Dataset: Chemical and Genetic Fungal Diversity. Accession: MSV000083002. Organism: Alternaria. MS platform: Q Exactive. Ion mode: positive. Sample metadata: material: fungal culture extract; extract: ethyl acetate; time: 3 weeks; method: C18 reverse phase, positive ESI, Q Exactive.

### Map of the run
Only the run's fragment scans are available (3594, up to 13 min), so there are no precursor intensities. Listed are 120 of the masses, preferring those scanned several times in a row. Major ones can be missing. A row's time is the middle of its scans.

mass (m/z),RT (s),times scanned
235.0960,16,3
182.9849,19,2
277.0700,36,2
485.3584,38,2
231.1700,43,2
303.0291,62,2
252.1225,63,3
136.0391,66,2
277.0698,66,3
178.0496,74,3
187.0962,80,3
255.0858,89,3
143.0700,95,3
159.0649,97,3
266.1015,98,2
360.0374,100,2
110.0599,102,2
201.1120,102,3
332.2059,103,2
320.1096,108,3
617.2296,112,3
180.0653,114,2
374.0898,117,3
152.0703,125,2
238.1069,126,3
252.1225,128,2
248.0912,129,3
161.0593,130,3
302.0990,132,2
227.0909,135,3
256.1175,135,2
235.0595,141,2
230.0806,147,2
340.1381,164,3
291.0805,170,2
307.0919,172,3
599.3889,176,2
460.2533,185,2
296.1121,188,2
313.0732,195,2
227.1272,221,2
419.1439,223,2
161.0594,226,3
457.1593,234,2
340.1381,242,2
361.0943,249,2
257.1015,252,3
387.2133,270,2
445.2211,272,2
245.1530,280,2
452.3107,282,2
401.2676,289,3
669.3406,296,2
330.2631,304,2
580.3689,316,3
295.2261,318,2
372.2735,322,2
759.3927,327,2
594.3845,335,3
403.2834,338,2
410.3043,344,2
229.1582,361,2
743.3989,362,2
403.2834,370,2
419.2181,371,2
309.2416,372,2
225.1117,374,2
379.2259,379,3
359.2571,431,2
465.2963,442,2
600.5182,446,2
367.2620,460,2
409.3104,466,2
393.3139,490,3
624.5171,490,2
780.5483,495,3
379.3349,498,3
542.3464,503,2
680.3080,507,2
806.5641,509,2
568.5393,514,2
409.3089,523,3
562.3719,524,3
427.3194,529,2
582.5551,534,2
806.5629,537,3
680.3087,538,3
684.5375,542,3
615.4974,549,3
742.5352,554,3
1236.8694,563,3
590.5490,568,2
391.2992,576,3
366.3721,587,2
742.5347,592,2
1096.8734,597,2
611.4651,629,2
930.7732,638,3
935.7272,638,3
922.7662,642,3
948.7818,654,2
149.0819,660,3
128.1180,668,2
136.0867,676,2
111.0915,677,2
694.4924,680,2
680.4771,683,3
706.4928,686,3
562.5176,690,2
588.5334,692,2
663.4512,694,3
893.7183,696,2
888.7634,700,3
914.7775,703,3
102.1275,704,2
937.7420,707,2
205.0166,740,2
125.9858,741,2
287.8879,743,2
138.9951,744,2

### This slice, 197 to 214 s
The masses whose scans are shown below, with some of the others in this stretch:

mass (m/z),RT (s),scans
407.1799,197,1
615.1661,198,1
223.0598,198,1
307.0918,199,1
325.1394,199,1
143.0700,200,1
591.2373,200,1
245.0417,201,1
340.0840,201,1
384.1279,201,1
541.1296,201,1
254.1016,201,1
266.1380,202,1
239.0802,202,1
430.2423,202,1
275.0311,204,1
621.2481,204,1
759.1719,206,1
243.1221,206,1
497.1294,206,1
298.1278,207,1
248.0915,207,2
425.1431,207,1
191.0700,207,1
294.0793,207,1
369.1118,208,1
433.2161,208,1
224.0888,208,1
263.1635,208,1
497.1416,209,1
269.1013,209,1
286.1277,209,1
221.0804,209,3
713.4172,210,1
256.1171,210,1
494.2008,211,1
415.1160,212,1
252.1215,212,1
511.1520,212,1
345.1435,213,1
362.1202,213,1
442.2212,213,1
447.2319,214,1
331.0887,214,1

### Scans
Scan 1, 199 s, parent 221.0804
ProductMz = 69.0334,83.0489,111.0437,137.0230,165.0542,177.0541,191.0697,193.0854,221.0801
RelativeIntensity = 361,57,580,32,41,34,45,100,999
Composition C12H13O4+; not identified further.
Peaks: 221.0801 C12H13O4+ precursor; 193.0854 C11H13O3+ (loss of CO); 191.0697 C11H11O3+ (loss of CH2O); 177.0541 C10H9O3+ (loss of C2H4O); 165.0542 C9H9O3+ (loss of C3H4O); 137.0230 C7H5O3+ (loss of C5H8O); 111.0437 C6H7O2+; 83.0489 C5H7O+; 69.0334 C4H5O+

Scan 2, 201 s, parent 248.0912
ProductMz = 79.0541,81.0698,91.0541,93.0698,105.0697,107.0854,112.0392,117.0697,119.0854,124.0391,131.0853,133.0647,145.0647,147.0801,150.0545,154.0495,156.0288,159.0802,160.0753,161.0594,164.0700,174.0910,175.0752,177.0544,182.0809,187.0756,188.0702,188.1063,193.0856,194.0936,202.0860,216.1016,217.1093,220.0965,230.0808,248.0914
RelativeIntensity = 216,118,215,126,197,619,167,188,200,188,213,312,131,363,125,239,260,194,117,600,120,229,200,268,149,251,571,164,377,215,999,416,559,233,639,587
Ion C13H14NO4+, likely [M+H]+ of C13H13NO4; structure open.
Peaks: 248.0914 C13H14NO4+ precursor; 230.0808 C13H12NO3+ (loss of H2O); 220.0965 C12H14NO3+ (loss of CO); 202.0860 C12H12NO2+ (loss of CH2O2); 194.0936 C11H14O3+•; 193.0856 C11H13O3+ (loss of C2HNO); 188.0702 C11H10NO2+ (loss of C2H4O2); 187.0756 C12H11O2+ (loss of CH3NO2); 182.0809 C9H12NO3+ (loss of C4H2O); 177.0544 C10H9O3+ (loss of C3H5NO); 175.0752 C11H11O2+ (loss of C2H3NO2); 174.0910 C11H12NO+ (loss of C2H2O3); 164.0700 C9H10NO2+ (loss of C4H4O2); 161.0594 C10H9O2+ (loss of C3H5NO2); 160.0753 C10H10NO+ (loss of C3H4O3); 159.0802 C11H11O+ (loss of C2H3NO3); 156.0288 C6H6NO4+ (loss of C7H8); 154.0495 C7H8NO3+ (loss of C6H6O); 150.0545 C8H8NO2+ (loss of C5H6O2); 147.0801 C10H11O+; 145.0647 C10H9O+; 133.0647 C9H9O+; 131.0853 C10H11+; 124.0391 C6H6NO2+; 119.0854 C9H11+; 117.0697 C9H9+; 112.0392 C5H6NO2+; 107.0854 C8H11+; 105.0697 C8H9+; 93.0698 C7H9+; 91.0541 C7H7+; 81.0698 C6H9+; 79.0541 C6H7+

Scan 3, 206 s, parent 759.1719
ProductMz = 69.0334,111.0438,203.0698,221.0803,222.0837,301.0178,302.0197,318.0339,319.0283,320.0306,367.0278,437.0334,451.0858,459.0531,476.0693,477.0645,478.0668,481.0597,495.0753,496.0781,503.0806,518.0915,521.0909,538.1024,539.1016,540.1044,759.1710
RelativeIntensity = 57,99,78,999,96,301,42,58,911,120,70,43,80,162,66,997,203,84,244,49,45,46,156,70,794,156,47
Low-mass fragments fit 111.0438 C6H7O2+, 69.0334 C4H5O+. No confident formula. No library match.

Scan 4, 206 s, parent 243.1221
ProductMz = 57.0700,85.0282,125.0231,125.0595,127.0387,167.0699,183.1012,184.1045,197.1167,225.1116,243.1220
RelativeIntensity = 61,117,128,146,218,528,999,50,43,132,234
Ion C12H19O5+, likely [M+H]+ of C12H18O5; structure open.
Peaks: 243.1220 C12H19O5+ precursor; 225.1116 C12H17O4+ (loss of H2O); 197.1167 C11H17O3+ (loss of CH2O2); 183.1012 C10H15O3+ (loss of C2H4O2); 167.0699 C9H11O3+ (loss of C3H8O2); 127.0387 C6H7O3+; 125.0595 C7H9O2+; 125.0231 C6H5O3+; 85.0282 C4H5O2+; 57.0700 C4H9+

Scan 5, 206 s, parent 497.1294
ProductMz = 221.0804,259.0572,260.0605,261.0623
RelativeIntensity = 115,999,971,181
Tentative composition C22H25O13+. A better scan would help confirm this.

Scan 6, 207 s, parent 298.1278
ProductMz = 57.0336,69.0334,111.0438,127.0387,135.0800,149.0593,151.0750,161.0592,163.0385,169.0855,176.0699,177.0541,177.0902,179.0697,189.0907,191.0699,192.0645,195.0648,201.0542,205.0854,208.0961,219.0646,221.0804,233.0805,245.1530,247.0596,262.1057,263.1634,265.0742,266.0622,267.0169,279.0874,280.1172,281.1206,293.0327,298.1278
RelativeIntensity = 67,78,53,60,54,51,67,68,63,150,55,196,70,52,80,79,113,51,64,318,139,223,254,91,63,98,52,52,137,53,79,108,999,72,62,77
Composition C14H20NO6+; not identified further.
Peaks: 298.1278 C14H20NO6+ precursor; 280.1172 C14H18NO5+ (loss of H2O); 233.0805 C13H13O4+; 221.0804 C12H13O4+ (loss of C2H7NO2); 219.0646 C12H11O4+; 208.0961 C11H14NO3+ (loss of C3H6O3); 205.0854 C12H13O3+ (loss of C2H7NO3); 201.0542 C12H9O3+; 195.0648 C10H11O4+; 192.0645 C10H10NO3+; 191.0699 C11H11O3+; 189.0907 C12H13O2+; 179.0697 C10H11O3+; 177.0902 C11H13O2+; 177.0541 C10H9O3+; 176.0699 C10H10NO2+; 169.0855 C9H13O3+; 163.0385 C9H7O3+; 161.0592 C10H9O2+; 151.0750 C9H11O2+; 149.0593 C9H9O2+; 135.0800 C9H11O+; 127.0387 C6H7O3+; 111.0438 C6H7O2+; 69.0334 C4H5O+; 57.0336 C3H5O+

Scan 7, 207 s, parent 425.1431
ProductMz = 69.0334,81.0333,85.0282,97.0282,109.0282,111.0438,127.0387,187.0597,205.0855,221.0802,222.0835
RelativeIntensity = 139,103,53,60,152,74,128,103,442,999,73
Composition C20H25O10+; not identified further.
Peaks: 221.0802 C12H13O4+; 205.0855 C12H13O3+; 187.0597 C8H11O5+; 127.0387 C6H7O3+; 111.0438 C6H7O2+; 109.0282 C6H5O2+; 97.0282 C5H5O2+; 85.0282 C4H5O2+; 81.0333 C5H5O+; 69.0334 C4H5O+

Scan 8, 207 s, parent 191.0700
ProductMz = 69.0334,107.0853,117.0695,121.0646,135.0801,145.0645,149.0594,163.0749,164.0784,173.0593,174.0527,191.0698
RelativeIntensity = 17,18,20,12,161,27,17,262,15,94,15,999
Composition C11H11O3+; not identified further.
Peaks: 191.0698 C11H11O3+ precursor; 173.0593 C11H9O2+ (loss of H2O); 163.0749 C10H11O2+ (loss of CO); 149.0594 C9H9O2+ (loss of C2H2O); 145.0645 C10H9O+ (loss of CH2O2); 135.0801 C9H11O+ (loss of C2O2); 121.0646 C8H9O+ (loss of C3H2O2); 117.0695 C9H9+ (loss of C2H2O3); 107.0853 C8H11+ (loss of C3O3); 69.0334 C4H5O+

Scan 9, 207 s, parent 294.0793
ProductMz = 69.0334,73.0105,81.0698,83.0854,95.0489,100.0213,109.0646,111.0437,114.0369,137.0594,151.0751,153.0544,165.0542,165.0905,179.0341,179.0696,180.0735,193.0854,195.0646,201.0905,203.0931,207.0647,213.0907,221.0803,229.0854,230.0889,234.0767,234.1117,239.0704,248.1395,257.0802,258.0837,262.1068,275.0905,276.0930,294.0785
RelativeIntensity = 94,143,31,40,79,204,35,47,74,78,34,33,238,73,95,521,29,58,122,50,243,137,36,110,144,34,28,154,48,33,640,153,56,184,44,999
Low-mass fragments fit 153.0544 C8H9O3+, 151.0751 C9H11O2+, 111.0437 C6H7O2+, 109.0646 C7H9O+, 95.0489 C6H7O+, 83.0854 C6H11+, 69.0334 C4H5O+. No confident formula. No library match.

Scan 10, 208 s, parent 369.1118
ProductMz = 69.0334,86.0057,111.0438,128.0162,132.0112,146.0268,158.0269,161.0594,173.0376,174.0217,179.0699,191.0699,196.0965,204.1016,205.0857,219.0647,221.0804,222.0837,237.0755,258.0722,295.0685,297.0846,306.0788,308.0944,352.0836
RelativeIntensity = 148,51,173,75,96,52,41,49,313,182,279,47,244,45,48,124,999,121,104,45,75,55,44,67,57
Tentative composition C16H21N2O6S+. A better scan would help confirm this.
Peaks: 352.0836 C16H18NO6S+ (loss of NH3); 308.0944 C15H18NO4S+ (loss of CH3NO2); 306.0788 C15H16NO4S+ (loss of CH5NO2); 237.0755 C12H13O5+; 221.0804 C12H13O4+; 219.0647 C12H11O4+; 205.0857 C12H13O3+; 204.1016 C12H14NO2+; 196.0965 C10H14NO3+; 191.0699 C11H11O3+; 179.0699 C10H11O3+; 174.0217 C6H8NO3S+; 161.0594 C10H9O2+; 158.0269 C6H8NO2S+; 146.0268 C5H8NO2S+; 132.0112 C4H6NO2S+; 128.0162 C5H6NOS+; 111.0438 C6H7O2+; 86.0057 C3H4NS+; 69.0334 C4H5O+

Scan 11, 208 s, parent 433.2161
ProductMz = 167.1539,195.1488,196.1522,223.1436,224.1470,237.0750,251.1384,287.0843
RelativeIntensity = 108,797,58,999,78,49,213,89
Low-mass fragments fit 167.1539 C10H19N2+. Ranked ion formulas (unconfirmed): C19H33N2O9+, score 0.10. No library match.

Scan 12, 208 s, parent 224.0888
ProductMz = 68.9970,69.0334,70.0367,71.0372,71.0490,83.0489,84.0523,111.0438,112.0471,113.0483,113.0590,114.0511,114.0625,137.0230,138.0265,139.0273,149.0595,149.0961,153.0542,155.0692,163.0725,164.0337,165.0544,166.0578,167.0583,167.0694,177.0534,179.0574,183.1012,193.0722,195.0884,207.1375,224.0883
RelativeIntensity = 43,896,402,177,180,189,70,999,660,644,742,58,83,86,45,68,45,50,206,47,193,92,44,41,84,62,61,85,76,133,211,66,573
Tentative composition C9H15NNaO4+. Another ion of the same compound would help confirm this.
Peaks: 224.0883 C9H15NNaO4+ precursor; 167.0694 C9H11O3+; 165.0544 C9H9O3+; 163.0725 C8H12NaO2+ (loss of CH3NO2); 155.0692 C8H11O3+ (loss of CH4NNaO); 153.0542 C8H9O3+; 149.0595 C9H9O2+; 137.0230 C7H5O3+; 113.0590 C6H9O2+; 111.0438 C6H7O2+; 83.0489 C5H7O+; 71.0490 C4H7O+; 69.0334 C4H5O+; 68.9970 C3HO2+

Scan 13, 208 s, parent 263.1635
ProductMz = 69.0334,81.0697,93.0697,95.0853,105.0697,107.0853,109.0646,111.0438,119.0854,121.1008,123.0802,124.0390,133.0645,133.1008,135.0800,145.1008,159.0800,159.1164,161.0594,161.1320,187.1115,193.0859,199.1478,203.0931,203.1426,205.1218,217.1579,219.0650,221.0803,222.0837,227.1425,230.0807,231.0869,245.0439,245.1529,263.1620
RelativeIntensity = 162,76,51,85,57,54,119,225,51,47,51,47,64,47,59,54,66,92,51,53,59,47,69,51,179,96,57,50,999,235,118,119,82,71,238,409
Composition C16H23O3+; not identified further.

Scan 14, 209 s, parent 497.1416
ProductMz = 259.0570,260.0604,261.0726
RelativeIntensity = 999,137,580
Ion C24H26NaO10+, likely [M+Na]+ of C24H26O10; structure open.
Peaks: 261.0726 C12H14NaO5+; 259.0570 C12H12NaO5+

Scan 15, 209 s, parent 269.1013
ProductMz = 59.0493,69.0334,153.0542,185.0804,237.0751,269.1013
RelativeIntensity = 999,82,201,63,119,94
Composition C13H17O6+; not identified further.
Peaks: 269.1013 C13H17O6+ precursor; 237.0751 C12H13O5+ (loss of CH4O); 185.0804 C9H13O4+ (loss of C4H4O2); 153.0542 C8H9O3+; 69.0334 C4H5O+; 59.0493 C3H7O+

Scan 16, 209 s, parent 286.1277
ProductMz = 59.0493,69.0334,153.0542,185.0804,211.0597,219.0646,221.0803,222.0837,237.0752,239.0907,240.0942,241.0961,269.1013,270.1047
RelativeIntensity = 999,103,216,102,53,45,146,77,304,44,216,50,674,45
Ion C13H20NO6+, likely [M+NH4]+ of C13H16O6; structure open.
Peaks: 269.1013 C13H17O6+ (loss of NH3); 239.0907 C12H15O5+ (loss of CH5NO); 237.0752 C12H13O5+; 221.0803 C12H13O4+; 219.0646 C12H11O4+; 211.0597 C10H11O5+ (loss of C3H9NO); 185.0804 C9H13O4+; 153.0542 C8H9O3+; 69.0334 C4H5O+; 59.0493 C3H7O+
Possible structures for C13H16O6 [M+NH4]+ (probability): COC(C)Cc1cc2c(c(=O)o1)C(=O)C(O)C(C)O2 (0.43); 9,10-epoxy-3-methoxy-3-epiradicinol, COC1c2c(cc(C3OC3C)oc2=O)OC(C)C1O (0.12); something else (0.45)

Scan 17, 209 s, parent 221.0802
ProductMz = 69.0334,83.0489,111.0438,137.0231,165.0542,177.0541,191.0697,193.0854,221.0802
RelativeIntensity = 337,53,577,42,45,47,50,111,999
Composition C12H13O4+; not identified further.
Peaks: 221.0802 C12H13O4+ precursor; 193.0854 C11H13O3+ (loss of CO); 191.0697 C11H11O3+ (loss of CH2O); 177.0541 C10H9O3+ (loss of C2H4O); 165.0542 C9H9O3+ (loss of C3H4O); 137.0231 C7H5O3+ (loss of C5H8O); 111.0438 C6H7O2+; 83.0489 C5H7O+; 69.0334 C4H5O+

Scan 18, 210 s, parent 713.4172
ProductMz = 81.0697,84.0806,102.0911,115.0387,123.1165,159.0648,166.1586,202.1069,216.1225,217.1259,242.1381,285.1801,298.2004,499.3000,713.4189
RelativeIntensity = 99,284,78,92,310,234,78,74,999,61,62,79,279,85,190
Tentative composition C36H61N2O12+.
Peaks: 713.4189 C36H61N2O12+ precursor; 499.3000 C25H43N2O8+; 298.2004 C16H28NO4+; 285.1801 C14H25N2O4+; 242.1381 C12H20NO4+; 216.1225 C10H18NO4+; 202.1069 C9H16NO4+; 166.1586 C11H20N+; 159.0648 C7H11O4+; 123.1165 C9H15+; 115.0387 C5H7O3+; 102.0911 C5H12NO+; 84.0806 C5H10N+; 81.0697 C6H9+

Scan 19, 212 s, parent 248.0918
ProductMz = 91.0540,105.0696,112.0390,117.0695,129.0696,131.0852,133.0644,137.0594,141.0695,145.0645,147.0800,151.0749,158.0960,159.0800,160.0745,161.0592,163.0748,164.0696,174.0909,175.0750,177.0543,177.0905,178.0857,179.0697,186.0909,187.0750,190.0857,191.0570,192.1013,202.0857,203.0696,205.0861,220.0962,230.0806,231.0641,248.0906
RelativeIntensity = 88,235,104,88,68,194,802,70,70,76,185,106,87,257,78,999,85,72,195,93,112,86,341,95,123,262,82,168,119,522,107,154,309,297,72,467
Composition C13H14NO4+; not identified further.
Peaks: 248.0906 C13H14NO4+ precursor; 231.0641 C13H11O4+ (loss of NH3); 230.0806 C13H12NO3+ (loss of H2O); 220.0962 C12H14NO3+ (loss of CO); 205.0861 C12H13O3+ (loss of HNCO); 203.0696 C12H11O3+ (loss of CH3NO); 202.0857 C12H12NO2+ (loss of CH2O2); 192.1013 C11H14NO2+ (loss of C2O2); 191.0570 C10H9NO3+•; 190.0857 C11H12NO2+ (loss of C2H2O2); 187.0750 C12H11O2+ (loss of CH3NO2); 186.0909 C12H12NO+ (loss of CH2O3); 179.0697 C10H11O3+ (loss of C3H3NO); 178.0857 C10H12NO2+ (loss of C3H2O2); 177.0905 C11H13O2+ (loss of C2HNO2); 177.0543 C10H9O3+ (loss of C3H5NO); 175.0750 C11H11O2+ (loss of C2H3NO2); 174.0909 C11H12NO+ (loss of C2H2O3); 164.0696 C9H10NO2+ (loss of C4H4O2); 163.0748 C10H11O2+ (loss of C3H3NO2); 161.0592 C10H9O2+ (loss of C3H5NO2); 160.0745 C10H10NO+ (loss of C3H4O3); 159.0800 C11H11O+ (loss of C2H3NO3); 158.0960 C11H12N+ (loss of C2H2O4); 151.0749 C9H11O2+ (loss of C4H3NO2); 147.0800 C10H11O+; 145.0645 C10H9O+; 141.0695 C11H9+; 137.0594 C8H9O2+; 133.0644 C9H9O+; 131.0852 C10H11+; 129.0696 C10H9+; 117.0695 C9H9+; 112.0390 C5H6NO2+; 105.0696 C8H9+; 91.0540 C7H7+

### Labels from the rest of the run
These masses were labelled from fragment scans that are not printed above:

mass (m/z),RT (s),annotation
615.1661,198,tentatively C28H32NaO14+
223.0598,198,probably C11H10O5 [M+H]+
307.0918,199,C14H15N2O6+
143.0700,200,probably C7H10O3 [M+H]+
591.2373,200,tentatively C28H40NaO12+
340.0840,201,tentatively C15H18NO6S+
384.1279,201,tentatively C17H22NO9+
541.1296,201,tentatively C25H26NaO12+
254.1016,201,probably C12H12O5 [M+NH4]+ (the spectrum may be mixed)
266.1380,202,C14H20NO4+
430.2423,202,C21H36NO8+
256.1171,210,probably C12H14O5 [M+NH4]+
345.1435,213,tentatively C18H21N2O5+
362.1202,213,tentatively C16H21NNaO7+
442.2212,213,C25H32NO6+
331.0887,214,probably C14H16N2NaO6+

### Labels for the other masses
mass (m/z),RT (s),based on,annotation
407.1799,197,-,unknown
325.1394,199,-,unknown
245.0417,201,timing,probably [M+Na]+ of the molecule that gives 223.0598 (C11H10O5)
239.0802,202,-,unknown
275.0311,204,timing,probably [M+K]+ of the molecule that gives 254.1016 (C12H12O5)
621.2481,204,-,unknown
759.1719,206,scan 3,unknown
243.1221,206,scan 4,probably C12H18O5 [M+H]+
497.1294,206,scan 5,tentatively C22H25O13+
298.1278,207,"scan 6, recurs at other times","C14H20NO6+ (perhaps background, or a peak's tail)"
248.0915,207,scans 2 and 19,probably C13H13NO4 [M+H]+
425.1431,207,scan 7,C20H25O10+
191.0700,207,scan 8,C11H11O3+
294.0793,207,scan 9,unknown
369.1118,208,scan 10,tentatively C16H21N2O6S+
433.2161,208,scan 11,unknown
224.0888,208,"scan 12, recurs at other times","tentatively C9H15NNaO4+ (perhaps background, or a peak's tail)"
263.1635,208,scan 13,probably C16H23O3+
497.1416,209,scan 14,probably C24H26O10 [M+Na]+
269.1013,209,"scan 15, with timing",probably [M+H]+ of the molecule that gives 286.1277 (C13H16O6)
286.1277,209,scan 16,probably C13H16O6 [M+NH4]+
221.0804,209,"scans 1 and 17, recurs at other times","C12H13O4+ (perhaps background, or a peak's tail)"
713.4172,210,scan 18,tentatively C36H61N2O12+
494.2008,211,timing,probably [2M+NH4]+ of the molecule that gives 256.1171 (C12H14O5)
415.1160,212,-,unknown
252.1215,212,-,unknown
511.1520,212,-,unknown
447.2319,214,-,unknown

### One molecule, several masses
- At 198 s, 2 masses probably come from one molecule, C11H10O5: 223.0598 [M+H]+ and 245.0417 [M+Na]+.
- At 201 s, 2 masses probably come from one molecule, C12H12O5: 254.1016 [M+NH4]+ and 275.0311 [M+K]+.
- At 209 s, 2 masses probably come from one molecule, C13H16O6: 286.1277 [M+NH4]+ and 269.1013 [M+H]+.
- At 210 s, 2 masses probably come from one molecule, C12H14O5: 256.1171 [M+NH4]+ and 494.2008 [2M+NH4]+.